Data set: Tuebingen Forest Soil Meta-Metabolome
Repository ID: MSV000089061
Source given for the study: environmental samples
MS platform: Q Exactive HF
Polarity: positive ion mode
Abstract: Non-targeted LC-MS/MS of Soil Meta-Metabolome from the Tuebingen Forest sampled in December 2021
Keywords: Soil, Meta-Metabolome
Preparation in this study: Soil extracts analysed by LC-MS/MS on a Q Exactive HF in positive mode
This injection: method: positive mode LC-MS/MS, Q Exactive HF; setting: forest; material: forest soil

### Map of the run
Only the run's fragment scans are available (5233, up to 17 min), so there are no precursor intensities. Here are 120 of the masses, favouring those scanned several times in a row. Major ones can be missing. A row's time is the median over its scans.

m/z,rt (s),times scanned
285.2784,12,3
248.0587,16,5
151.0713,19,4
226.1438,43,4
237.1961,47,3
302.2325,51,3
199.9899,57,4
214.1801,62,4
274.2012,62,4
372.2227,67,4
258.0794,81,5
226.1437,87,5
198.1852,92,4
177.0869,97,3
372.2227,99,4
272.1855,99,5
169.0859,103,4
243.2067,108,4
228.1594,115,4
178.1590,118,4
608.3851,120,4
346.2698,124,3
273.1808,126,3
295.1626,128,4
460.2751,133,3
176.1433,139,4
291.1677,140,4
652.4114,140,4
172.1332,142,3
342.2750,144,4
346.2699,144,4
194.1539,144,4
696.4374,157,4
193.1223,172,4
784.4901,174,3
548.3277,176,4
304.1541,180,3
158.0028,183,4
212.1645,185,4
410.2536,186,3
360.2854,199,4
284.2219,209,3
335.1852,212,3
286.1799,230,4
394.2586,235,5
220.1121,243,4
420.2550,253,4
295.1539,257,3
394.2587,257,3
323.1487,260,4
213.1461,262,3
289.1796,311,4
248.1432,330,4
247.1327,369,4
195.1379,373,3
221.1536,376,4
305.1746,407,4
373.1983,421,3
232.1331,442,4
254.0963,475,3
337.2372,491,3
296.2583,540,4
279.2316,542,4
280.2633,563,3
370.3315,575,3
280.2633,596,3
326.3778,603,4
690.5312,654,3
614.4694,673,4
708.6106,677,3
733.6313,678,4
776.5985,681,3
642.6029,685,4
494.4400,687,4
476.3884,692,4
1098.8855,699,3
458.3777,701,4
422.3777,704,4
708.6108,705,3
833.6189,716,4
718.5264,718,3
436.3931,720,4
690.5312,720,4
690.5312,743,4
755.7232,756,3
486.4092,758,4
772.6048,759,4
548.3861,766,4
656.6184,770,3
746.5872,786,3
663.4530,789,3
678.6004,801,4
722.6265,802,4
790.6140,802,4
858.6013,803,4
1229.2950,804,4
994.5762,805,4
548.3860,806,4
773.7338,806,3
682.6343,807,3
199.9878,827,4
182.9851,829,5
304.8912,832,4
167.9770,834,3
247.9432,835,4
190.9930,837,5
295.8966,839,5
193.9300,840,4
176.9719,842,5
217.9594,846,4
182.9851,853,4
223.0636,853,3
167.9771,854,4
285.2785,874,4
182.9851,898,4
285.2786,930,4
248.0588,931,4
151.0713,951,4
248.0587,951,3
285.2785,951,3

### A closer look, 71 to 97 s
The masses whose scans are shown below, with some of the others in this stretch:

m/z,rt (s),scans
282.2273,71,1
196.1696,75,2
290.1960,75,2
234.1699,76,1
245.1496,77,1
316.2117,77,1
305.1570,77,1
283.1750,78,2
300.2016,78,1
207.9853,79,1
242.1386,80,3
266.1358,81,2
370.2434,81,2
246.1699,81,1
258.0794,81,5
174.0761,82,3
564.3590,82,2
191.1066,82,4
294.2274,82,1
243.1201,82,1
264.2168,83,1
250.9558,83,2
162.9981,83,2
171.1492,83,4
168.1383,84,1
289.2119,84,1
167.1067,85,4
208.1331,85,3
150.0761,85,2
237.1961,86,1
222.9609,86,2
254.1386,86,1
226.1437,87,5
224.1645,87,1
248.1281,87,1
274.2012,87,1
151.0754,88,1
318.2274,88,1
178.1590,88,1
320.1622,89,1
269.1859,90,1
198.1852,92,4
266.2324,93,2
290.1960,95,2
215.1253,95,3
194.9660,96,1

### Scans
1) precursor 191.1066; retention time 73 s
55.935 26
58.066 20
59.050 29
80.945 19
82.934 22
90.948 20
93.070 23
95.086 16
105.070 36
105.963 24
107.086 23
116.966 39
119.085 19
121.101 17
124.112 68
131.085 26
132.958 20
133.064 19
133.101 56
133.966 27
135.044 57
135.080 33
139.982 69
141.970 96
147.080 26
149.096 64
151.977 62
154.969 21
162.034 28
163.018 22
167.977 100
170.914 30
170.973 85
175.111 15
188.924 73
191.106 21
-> Ion formula probably C12H15O2+. Some main peaks are unassigned, so the spectrum may be mixed.

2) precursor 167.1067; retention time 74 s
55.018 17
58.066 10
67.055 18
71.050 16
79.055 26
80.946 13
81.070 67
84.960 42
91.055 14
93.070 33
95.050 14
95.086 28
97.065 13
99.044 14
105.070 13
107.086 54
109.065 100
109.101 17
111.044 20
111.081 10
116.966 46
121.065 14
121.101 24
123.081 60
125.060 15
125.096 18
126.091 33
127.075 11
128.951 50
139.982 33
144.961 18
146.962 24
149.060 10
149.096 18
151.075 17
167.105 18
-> C10H15O2+; most likely C10H14O2 as [M+H]+. No structure assigned.
Annotated peaks:
- 167.105 precursor
- 151.075 C9H11O2+
- 149.096 C10H13O+
- 127.075 C7H11O2+
- 125.096 C8H13O+
- 125.060 C7H9O2+
- 123.081 C8H11O+
- 121.065 C8H9O+
- 111.081 C7H11O+
- 111.044 C6H7O2+
- 109.101 C8H13+
- 109.065 C7H9O+
- 107.086 C8H11+
- 105.070 C8H9+
- 99.044 C5H7O2+
- 97.065 C6H9O+
- 95.086 C7H11+
- 95.050 C6H7O+
- 93.070 C7H9+
- 91.055 C7H7+
- 81.070 C6H9+
- 79.055 C6H7+
- 71.050 C4H7O+
- 67.055 C5H7+
- 55.018 C3H3O+

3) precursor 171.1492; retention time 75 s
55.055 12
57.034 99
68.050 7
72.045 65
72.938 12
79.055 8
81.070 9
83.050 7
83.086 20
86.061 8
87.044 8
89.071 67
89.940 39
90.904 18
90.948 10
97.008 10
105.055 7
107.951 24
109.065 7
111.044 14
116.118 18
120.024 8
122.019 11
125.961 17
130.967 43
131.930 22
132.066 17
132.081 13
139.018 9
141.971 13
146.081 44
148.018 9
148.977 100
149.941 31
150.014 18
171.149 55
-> C9H19N2O+; most likely C9H18N2O as [M+H]+. No structure assigned. Some main peaks are unassigned, so the spectrum may be mixed.

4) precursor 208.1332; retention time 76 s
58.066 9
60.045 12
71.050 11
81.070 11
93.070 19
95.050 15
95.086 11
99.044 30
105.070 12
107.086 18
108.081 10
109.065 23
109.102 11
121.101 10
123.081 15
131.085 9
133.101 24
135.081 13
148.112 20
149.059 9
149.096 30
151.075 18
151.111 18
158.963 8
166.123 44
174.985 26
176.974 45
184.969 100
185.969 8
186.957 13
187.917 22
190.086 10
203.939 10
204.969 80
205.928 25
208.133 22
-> Ion formula probably C12H18NO2+.
Annotated peaks:
- 208.133 precursor
- 166.123 C10H16NO+
- 151.111 C10H15O+
- 151.075 C9H11O2+
- 149.096 C10H13O+
- 149.059 C9H9O2+
- 148.112 C10H14N+
- 135.081 C9H11O+
- 123.081 C8H11O+
- 109.102 C8H13+
- 109.065 C7H9O+
- 108.081 C7H10N+
- 107.086 C8H11+
- 105.070 C8H9+
- 99.044 C5H7O2+
- 95.086 C7H11+
- 95.050 C6H7O+
- 93.070 C7H9+
- 81.070 C6H9+
- 71.050 C4H7O+
- 60.045 C2H6NO+
- 58.066 C3H8N+

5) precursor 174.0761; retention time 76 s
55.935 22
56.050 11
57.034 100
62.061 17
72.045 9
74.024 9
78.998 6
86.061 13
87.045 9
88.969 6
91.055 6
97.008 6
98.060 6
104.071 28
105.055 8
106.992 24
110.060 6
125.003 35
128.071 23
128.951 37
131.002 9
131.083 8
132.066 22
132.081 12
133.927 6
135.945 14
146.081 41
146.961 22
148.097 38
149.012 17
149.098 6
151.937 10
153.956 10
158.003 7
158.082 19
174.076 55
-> Ion formula probably C7H12NO4+.

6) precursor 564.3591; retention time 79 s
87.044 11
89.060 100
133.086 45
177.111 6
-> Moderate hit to dodecaethylene glycol, OCCOCCOCCOCCOCCOCCOCCOCCOCCOCCOCCOCCO; C24H50O13 as [M+NH4]+. The formula is firmer than the structure.
Annotated peaks:
- 89.060 C4H9O2+
- 87.044 C4H7O2+

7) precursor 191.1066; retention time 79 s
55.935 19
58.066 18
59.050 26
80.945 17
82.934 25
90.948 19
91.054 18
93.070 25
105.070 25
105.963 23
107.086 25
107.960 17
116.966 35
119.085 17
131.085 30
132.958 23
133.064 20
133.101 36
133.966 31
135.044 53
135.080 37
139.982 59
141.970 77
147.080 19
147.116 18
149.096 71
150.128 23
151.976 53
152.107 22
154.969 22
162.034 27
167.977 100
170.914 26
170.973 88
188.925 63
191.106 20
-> Ion formula probably C12H15O2+. Some main peaks are unassigned, so the spectrum may be mixed.

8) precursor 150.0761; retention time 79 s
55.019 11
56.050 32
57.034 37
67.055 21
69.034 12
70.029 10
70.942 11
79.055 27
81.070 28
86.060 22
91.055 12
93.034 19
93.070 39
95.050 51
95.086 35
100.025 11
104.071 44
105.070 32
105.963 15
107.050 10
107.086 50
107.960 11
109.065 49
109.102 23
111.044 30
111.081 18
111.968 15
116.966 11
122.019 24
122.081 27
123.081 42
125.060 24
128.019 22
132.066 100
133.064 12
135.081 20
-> C5H12NO4+; most likely C5H11NO4 as [M+H]+. No structure assigned. Some main peaks are unassigned, so the spectrum may be mixed.

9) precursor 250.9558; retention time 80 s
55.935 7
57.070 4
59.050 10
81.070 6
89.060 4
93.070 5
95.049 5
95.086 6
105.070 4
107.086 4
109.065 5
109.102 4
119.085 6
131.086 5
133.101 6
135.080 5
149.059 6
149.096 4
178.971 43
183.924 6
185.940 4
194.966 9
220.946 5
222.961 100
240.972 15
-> Reads as inorganic or metal-containing ion. This scan alone may not settle the call.

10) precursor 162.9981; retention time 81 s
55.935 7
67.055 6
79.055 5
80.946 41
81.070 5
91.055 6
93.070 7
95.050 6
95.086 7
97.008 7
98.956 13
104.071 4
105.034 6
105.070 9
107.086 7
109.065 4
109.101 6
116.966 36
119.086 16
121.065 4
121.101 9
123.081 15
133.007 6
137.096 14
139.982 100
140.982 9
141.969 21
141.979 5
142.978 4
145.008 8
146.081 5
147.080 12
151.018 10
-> Reads as inorganic or metal-containing ion. This scan alone may not settle the call.

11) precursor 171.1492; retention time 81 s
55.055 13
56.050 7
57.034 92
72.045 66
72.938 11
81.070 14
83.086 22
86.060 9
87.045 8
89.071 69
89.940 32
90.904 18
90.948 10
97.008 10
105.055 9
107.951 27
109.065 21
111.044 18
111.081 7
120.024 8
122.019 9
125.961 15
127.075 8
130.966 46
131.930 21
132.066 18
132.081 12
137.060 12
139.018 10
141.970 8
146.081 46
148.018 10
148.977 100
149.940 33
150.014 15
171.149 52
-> C9H19N2O+; most likely C9H18N2O as [M+H]+. No structure assigned. Some main peaks are unassigned, so the spectrum may be mixed.

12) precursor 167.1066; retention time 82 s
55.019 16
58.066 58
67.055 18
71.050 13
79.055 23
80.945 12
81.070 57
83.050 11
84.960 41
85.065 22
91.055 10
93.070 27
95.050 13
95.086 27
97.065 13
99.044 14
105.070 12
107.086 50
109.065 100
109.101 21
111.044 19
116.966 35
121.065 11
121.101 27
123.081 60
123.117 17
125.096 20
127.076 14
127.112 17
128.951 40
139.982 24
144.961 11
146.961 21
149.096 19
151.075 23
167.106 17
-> The ion is C10H15O2+.
Annotated peaks:
- 167.106 precursor
- 151.075 C9H11O2+
- 149.096 C10H13O+
- 127.076 C7H11O2+
- 125.096 C8H13O+
- 123.117 C9H15+
- 123.081 C8H11O+
- 121.065 C8H9O+
- 111.044 C6H7O2+
- 109.101 C8H13+
- 109.065 C7H9O+
- 107.086 C8H11+
- 105.070 C8H9+
- 99.044 C5H7O2+
- 97.065 C6H9O+
- 95.086 C7H11+
- 95.050 C6H7O+
- 93.070 C7H9+
- 91.055 C7H7+
- 85.065 C5H9O+
- 83.050 C5H7O+
- 81.070 C6H9+
- 79.055 C6H7+
- 71.050 C4H7O+
- 67.055 C5H7+
- 55.019 C3H3O+

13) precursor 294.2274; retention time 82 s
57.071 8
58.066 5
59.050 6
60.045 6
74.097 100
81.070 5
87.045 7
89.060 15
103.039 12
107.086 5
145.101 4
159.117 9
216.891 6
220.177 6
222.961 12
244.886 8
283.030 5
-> Ion formula probably C14H32NO5+.
Annotated peaks:
- 107.086 C8H11+
- 103.039 C4H7O3+
- 89.060 C4H9O2+
- 87.045 C4H7O2+
- 81.070 C6H9+
- 74.097 C4H12N+
- 60.045 C2H6NO+
- 59.050 C3H7O+
- 58.066 C3H8N+
- 57.071 C4H9+

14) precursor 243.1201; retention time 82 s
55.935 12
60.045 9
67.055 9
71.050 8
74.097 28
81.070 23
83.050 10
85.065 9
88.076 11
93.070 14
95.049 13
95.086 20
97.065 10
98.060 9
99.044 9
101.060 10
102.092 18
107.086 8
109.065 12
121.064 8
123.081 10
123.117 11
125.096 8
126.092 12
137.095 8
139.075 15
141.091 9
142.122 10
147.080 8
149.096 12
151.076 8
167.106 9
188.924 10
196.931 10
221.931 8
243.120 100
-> Ion formula probably C10H20NaO5+. This ion alone may not settle the call.
Annotated peaks:
- 243.120 precursor
- 167.106 C10H15O2+
- 151.076 C9H11O2+
- 149.096 C10H13O+
- 147.080 C10H11O+
- 141.091 C8H13O2+
- 139.075 C8H11O2+
- 137.095 C9H13O+
- 125.096 C8H13O+
- 123.117 C9H15+
- 123.081 C8H11O+
- 121.064 C8H9O+
- 109.065 C7H9O+
- 107.086 C8H11+
- 101.060 C5H9O2+
- 99.044 C5H7O2+
- 97.065 C6H9O+
- 95.086 C7H11+
- 95.049 C6H7O+
- 93.070 C7H9+
- 85.065 C5H9O+
- 83.050 C5H7O+
- 81.070 C6H9+
- 71.050 C4H7O+
- 67.055 C5H7+

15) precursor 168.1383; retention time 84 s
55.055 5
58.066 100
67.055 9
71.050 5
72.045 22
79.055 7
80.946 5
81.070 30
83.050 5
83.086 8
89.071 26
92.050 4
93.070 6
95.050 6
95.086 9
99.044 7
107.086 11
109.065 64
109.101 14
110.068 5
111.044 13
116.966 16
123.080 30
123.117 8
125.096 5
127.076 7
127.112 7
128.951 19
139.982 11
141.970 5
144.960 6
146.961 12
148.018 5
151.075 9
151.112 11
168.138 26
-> C10H18NO+; most likely C10H17NO as [M+H]+. No structure assigned.
Annotated peaks:
- 168.138 precursor
- 151.112 C10H15O+
- 127.112 C8H15O+
- 125.096 C8H13O+
- 123.117 C9H15+
- 123.080 C8H11O+
- 109.101 C8H13+
- 109.065 C7H9O+
- 107.086 C8H11+
- 95.086 C7H11+
- 95.050 C6H7O+
- 93.070 C7H9+
- 92.050 C6H6N+
- 83.086 C6H11+
- 83.050 C5H7O+
- 81.070 C6H9+
- 79.055 C6H7+
- 72.045 C3H6NO+
- 71.050 C4H7O+
- 67.055 C5H7+
- 58.066 C3H8N+
- 55.055 C4H7+
Possible structures (probability):
- Atagabalin, CC1CC(CN)(CC(=O)O)CC1C as [M+H-H2O]+, p=0.07
- 1,3,3-trimethyl-2-azabicyclo[2.2.2]octan-5-one, CC12CCC(C(=O)C1)C(C)(C)N2 as [M+H]+, p=0.06
- CC1CNCC2C(C)C(=O)CC12 as [M+H]+, p=0.03
- none of these, p=0.84

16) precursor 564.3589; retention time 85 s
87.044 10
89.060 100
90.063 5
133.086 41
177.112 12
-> Tentative: dodecaethylene glycol (C24H50O13, [M+NH4]+), OCCOCCOCCOCCOCCOCCOCCOCCOCCOCCOCCOCCO, or a close isomer.
Annotated peaks:
- 177.112 C8H17O4+
- 89.060 C4H9O2+
- 87.044 C4H7O2+

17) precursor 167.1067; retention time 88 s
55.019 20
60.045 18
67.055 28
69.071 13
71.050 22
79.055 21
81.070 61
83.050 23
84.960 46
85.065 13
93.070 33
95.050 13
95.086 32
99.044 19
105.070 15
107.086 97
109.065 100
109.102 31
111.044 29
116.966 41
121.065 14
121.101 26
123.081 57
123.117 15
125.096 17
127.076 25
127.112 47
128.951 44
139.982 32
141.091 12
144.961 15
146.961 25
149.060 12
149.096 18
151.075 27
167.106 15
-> The ion is C10H15O2+.
Annotated peaks:
- 167.106 precursor
- 151.075 C9H11O2+
- 149.096 C10H13O+
- 141.091 C8H13O2+
- 127.076 C7H11O2+
- 125.096 C8H13O+
- 123.117 C9H15+
- 123.081 C8H11O+
- 121.065 C8H9O+
- 111.044 C6H7O2+
- 109.102 C8H13+
- 109.065 C7H9O+
- 107.086 C8H11+
- 105.070 C8H9+
- 99.044 C5H7O2+
- 95.086 C7H11+
- 95.050 C6H7O+
- 93.070 C7H9+
- 85.065 C5H9O+
- 83.050 C5H7O+
- 81.070 C6H9+
- 79.055 C6H7+
- 71.050 C4H7O+
- 69.071 C5H9+
- 67.055 C5H7+
- 55.019 C3H3O+

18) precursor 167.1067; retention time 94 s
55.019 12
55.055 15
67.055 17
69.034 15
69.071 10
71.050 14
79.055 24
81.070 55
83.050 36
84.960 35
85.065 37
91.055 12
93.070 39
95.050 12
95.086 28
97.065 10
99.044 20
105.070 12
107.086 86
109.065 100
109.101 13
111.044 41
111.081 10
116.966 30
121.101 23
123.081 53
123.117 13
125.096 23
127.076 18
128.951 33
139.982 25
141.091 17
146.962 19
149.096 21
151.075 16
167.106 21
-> The ion is C10H15O2+.
Annotated peaks:
- 167.106 precursor
- 151.075 C9H11O2+
- 149.096 C10H13O+
- 141.091 C8H13O2+
- 127.076 C7H11O2+
- 125.096 C8H13O+
- 123.117 C9H15+
- 123.081 C8H11O+
- 111.081 C7H11O+
- 111.044 C6H7O2+
- 109.101 C8H13+
- 109.065 C7H9O+
- 107.086 C8H11+
- 105.070 C8H9+
- 99.044 C5H7O2+
- 97.065 C6H9O+
- 95.086 C7H11+
- 95.050 C6H7O+
- 93.070 C7H9+
- 91.055 C7H7+
- 85.065 C5H9O+
- 83.050 C5H7O+
- 81.070 C6H9+
- 79.055 C6H7+
- 71.050 C4H7O+
- 69.071 C5H9+
- 69.034 C4H5O+
- 67.055 C5H7+
- 55.055 C4H7+
- 55.019 C3H3O+

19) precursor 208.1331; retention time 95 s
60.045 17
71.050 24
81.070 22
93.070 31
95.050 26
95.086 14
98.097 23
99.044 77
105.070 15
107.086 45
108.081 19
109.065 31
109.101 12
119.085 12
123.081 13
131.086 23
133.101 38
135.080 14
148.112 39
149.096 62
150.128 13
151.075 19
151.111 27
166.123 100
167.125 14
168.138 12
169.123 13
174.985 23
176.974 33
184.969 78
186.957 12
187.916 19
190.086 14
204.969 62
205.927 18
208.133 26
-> Ion formula probably C12H18NO2+.
Annotated peaks:
- 208.133 precursor
- 169.123 C10H17O2+
- 166.123 C10H16NO+
- 151.111 C10H15O+
- 151.075 C9H11O2+
- 150.128 C10H16N+
- 149.096 C10H13O+
- 148.112 C10H14N+
- 135.080 C9H11O+
- 123.081 C8H11O+
- 119.085 C9H11+
- 109.101 C8H13+
- 109.065 C7H9O+
- 108.081 C7H10N+
- 107.086 C8H11+
- 105.070 C8H9+
- 99.044 C5H7O2+
- 98.097 C6H12N+
- 95.086 C7H11+
- 95.050 C6H7O+
- 93.070 C7H9+
- 81.070 C6H9+
- 71.050 C4H7O+
- 60.045 C2H6NO+

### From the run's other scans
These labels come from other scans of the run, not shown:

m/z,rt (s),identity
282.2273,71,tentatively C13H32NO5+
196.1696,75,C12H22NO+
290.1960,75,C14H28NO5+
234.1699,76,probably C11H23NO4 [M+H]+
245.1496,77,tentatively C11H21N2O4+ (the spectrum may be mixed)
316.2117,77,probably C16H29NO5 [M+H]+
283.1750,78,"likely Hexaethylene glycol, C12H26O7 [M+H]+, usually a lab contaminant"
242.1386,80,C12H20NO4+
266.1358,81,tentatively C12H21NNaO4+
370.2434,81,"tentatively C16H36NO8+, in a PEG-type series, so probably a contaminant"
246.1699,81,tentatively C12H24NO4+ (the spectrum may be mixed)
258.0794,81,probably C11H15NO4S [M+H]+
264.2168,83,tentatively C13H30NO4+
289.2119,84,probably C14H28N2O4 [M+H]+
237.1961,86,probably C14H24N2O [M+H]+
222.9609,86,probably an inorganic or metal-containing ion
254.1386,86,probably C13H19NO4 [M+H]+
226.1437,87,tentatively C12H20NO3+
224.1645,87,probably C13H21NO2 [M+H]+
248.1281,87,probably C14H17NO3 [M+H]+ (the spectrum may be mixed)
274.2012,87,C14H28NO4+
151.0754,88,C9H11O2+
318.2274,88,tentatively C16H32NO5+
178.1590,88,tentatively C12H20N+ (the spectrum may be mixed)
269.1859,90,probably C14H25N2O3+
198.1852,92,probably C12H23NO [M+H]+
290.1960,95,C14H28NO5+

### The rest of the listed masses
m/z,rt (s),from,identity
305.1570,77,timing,"probably [M+Na]+ of the molecule that gives 283.1750 (likely Hexaethylene glycol), usually a lab contaminant"
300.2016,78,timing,"probably [M+NH4]+ of the molecule that gives 283.1750 (likely Hexaethylene glycol), usually a lab contaminant"
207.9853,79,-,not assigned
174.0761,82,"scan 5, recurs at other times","tentatively C7H12NO4+ (perhaps background, or a peak's tail)"
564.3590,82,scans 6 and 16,"tentatively dodecaethylene glycol or an isomer, C24H50O13 [M+NH4]+, usually a lab contaminant"
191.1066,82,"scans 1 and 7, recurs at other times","tentatively C12H15O2+ (the spectrum may be mixed) (perhaps background, or a peak's tail)"
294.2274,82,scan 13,tentatively C14H32NO5+
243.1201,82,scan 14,tentatively C10H20NaO5+
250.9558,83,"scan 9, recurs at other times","probably an inorganic or metal-containing ion (perhaps background, or a peak's tail)"
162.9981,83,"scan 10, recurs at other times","probably an inorganic or metal-containing ion (perhaps background, or a peak's tail)"
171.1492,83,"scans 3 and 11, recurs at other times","probably C9H18N2O [M+H]+ (the spectrum may be mixed) (perhaps background, or a peak's tail)"
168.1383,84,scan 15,probably C10H17NO [M+H]+
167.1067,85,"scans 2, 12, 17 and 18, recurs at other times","probably C10H14O2 [M+H]+ (perhaps background, or a peak's tail)"
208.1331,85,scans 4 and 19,tentatively C12H18NO2+
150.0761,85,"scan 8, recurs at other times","probably C5H11NO4 [M+H]+ (the spectrum may be mixed) (perhaps background, or a peak's tail)"
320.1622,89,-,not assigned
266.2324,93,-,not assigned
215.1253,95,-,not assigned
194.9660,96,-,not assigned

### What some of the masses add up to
- At 78 s, 3 masses probably come from one molecule, likely Hexaethylene glycol (C12H26O7), usually a lab contaminant: 283.1750 [M+H]+, 305.1570 [M+Na]+ and 300.2016 [M+NH4]+.